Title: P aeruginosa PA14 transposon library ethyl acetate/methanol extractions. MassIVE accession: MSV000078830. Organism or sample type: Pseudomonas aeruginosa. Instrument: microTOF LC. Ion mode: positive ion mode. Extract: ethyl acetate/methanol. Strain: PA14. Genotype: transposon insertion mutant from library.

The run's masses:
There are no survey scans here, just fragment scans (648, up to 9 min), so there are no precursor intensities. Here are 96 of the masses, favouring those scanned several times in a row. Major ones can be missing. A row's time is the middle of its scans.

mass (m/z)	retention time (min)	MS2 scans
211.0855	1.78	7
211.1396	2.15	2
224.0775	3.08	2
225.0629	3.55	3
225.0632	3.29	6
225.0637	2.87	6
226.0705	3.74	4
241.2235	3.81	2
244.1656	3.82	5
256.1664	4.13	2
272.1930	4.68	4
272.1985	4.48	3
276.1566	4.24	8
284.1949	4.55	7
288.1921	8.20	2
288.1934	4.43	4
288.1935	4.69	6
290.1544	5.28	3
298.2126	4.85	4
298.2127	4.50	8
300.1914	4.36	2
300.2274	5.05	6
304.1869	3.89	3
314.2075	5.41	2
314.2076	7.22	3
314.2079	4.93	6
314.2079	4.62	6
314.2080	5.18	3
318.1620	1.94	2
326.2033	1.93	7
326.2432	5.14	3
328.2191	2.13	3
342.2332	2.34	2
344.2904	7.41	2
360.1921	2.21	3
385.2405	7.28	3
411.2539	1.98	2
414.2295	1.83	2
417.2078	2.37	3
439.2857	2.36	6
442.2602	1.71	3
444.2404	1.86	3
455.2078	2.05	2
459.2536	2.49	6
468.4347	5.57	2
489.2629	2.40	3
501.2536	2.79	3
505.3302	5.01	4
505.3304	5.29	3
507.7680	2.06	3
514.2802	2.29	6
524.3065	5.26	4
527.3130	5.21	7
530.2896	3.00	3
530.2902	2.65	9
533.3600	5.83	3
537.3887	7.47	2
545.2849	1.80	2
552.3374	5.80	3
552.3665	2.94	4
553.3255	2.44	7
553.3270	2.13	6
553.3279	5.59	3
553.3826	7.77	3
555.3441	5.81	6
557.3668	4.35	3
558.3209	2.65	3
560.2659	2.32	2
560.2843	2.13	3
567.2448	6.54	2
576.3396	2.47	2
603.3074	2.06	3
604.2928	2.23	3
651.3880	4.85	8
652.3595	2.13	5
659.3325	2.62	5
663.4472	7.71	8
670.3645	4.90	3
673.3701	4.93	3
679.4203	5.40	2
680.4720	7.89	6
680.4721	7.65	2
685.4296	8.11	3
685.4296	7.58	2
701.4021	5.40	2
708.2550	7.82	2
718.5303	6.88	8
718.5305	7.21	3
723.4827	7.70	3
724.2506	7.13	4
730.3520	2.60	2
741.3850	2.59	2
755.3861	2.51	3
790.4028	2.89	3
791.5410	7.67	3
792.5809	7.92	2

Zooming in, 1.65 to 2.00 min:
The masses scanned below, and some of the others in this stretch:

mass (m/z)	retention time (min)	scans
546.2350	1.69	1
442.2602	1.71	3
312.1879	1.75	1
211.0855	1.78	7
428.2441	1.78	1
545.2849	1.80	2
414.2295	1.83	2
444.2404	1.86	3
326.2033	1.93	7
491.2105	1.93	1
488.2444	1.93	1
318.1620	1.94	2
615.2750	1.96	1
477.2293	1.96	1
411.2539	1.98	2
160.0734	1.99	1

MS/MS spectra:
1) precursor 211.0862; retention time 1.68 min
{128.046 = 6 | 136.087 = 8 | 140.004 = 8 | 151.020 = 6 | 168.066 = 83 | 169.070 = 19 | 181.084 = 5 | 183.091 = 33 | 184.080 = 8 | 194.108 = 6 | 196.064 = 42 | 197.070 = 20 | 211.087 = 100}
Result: Likely Pyocyanin, C[n+]1c2ccccc2nc2c([O-])cccc21 (C13H10N2O, [M+H]+). (p = 0.88). Class: Diazanaphthalenes.
Chance of each structure for C13H10N2O [M+H]+:
- Pyocyanin, C[n+]1c2ccccc2nc2c([O-])cccc21: 0.88
- none of these: 0.12
Assigned peaks:
- 183.091: C12H11N2+ (CO lost)
- 211.087: C13H11N2O+ precursor

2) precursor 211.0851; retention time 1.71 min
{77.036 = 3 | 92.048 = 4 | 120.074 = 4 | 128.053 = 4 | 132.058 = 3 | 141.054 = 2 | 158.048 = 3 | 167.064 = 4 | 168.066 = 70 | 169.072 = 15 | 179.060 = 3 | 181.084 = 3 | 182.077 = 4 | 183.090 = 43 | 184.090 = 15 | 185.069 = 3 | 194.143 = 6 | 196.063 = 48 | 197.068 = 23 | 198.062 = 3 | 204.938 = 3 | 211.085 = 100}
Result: Ion formula probably C13H11N2O+. This scan alone may not settle the call.

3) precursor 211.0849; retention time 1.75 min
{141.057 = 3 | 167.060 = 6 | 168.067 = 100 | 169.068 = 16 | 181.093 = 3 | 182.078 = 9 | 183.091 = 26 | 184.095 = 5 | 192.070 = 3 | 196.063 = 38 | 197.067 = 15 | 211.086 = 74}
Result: Likely Pyocyanin, C[n+]1c2ccccc2nc2c([O-])cccc21 (C13H10N2O, [M+H]+). (p = 0.89). Class: Diazanaphthalenes.
Chance of each structure for C13H10N2O [M+H]+:
- Pyocyanin, C[n+]1c2ccccc2nc2c([O-])cccc21: 0.89
- none of these: 0.11
Assigned peaks:
- 167.060: C11H7N2+ (C2H4O lost)
- 183.091: C12H11N2+ (CO lost)
- 211.086: C13H11N2O+ precursor

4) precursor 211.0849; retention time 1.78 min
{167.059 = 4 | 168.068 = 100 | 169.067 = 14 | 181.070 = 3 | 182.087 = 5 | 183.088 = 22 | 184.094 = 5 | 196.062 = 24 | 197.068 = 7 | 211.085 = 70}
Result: Likely Pyocyanin, C[n+]1c2ccccc2nc2c([O-])cccc21 (C13H10N2O, [M+H]+). (p = 0.89). Class: Diazanaphthalenes.
Chance of each structure for C13H10N2O [M+H]+:
- Pyocyanin, C[n+]1c2ccccc2nc2c([O-])cccc21: 0.89
- none of these: 0.11
Assigned peaks:
- 167.059: C11H7N2+ (C2H4O lost)
- 169.067: C12H9O+ (CH2N2 lost)
- 211.085: C13H11N2O+ precursor

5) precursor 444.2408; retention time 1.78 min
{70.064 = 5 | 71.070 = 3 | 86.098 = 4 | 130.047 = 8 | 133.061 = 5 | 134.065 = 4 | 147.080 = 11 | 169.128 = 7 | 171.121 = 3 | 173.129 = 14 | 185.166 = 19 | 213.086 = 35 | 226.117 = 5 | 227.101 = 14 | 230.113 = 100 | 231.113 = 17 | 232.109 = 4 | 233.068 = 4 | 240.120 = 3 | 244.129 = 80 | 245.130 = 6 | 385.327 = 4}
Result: Ion formula probably C25H34NO6+. This spectrum alone may not be enough to confirm it. (p = 0.64).
Assigned peaks:
- 147.080: C10H11O+

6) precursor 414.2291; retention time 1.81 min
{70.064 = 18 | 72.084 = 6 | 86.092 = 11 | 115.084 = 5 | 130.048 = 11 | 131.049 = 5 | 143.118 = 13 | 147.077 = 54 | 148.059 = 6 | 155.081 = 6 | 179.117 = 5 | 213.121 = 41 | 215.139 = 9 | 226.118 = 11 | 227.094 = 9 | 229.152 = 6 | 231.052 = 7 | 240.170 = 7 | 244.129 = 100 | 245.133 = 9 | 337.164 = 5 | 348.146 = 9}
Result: Ion formula probably C24H32NO5+. This ion alone may not settle the call. (p = 0.56).
Assigned peaks:
- 70.064: C4H8N+
- 130.048: C5H8NO3+
- 148.059: C5H10NO4+

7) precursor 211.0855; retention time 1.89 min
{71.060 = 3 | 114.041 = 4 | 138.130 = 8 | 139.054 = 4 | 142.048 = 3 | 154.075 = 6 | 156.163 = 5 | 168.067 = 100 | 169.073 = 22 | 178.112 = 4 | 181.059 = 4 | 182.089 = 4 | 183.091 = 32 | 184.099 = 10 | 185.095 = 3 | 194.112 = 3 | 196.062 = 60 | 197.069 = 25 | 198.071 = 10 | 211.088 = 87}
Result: Likely Pyocyanin, C[n+]1c2ccccc2nc2c([O-])cccc21 (C13H10N2O, [M+H]+). (p = 0.88). Class: Diazanaphthalenes.
Chance of each structure for C13H10N2O [M+H]+:
- Pyocyanin, C[n+]1c2ccccc2nc2c([O-])cccc21: 0.88
- none of these: 0.12
Assigned peaks:
- 139.054: C11H7+ (C2H4N2O lost)
- 183.091: C12H11N2+ (CO lost)
- 197.069: C12H9N2O+ (CH2 lost)
- 211.088: C13H11N2O+ precursor

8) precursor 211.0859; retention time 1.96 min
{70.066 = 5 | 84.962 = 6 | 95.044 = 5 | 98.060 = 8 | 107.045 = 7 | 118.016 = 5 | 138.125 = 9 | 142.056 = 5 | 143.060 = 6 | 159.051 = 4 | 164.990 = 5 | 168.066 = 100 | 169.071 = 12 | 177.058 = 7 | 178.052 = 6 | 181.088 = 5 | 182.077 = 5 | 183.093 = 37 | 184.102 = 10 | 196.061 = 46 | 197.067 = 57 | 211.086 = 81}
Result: Ion formula probably C13H11N2O+. This scan alone may not settle the call. Much of the strong signal is not assigned to this ion.

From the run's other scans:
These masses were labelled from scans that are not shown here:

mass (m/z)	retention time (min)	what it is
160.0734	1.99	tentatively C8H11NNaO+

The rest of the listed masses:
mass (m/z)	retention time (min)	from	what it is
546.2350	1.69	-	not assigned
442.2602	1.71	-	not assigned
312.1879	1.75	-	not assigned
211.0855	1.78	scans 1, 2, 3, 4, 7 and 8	likely Pyocyanin, C13H10N2O [M+H]+
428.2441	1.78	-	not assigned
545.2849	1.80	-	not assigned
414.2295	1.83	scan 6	tentatively C24H32NO5+
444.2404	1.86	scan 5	tentatively C25H34NO6+
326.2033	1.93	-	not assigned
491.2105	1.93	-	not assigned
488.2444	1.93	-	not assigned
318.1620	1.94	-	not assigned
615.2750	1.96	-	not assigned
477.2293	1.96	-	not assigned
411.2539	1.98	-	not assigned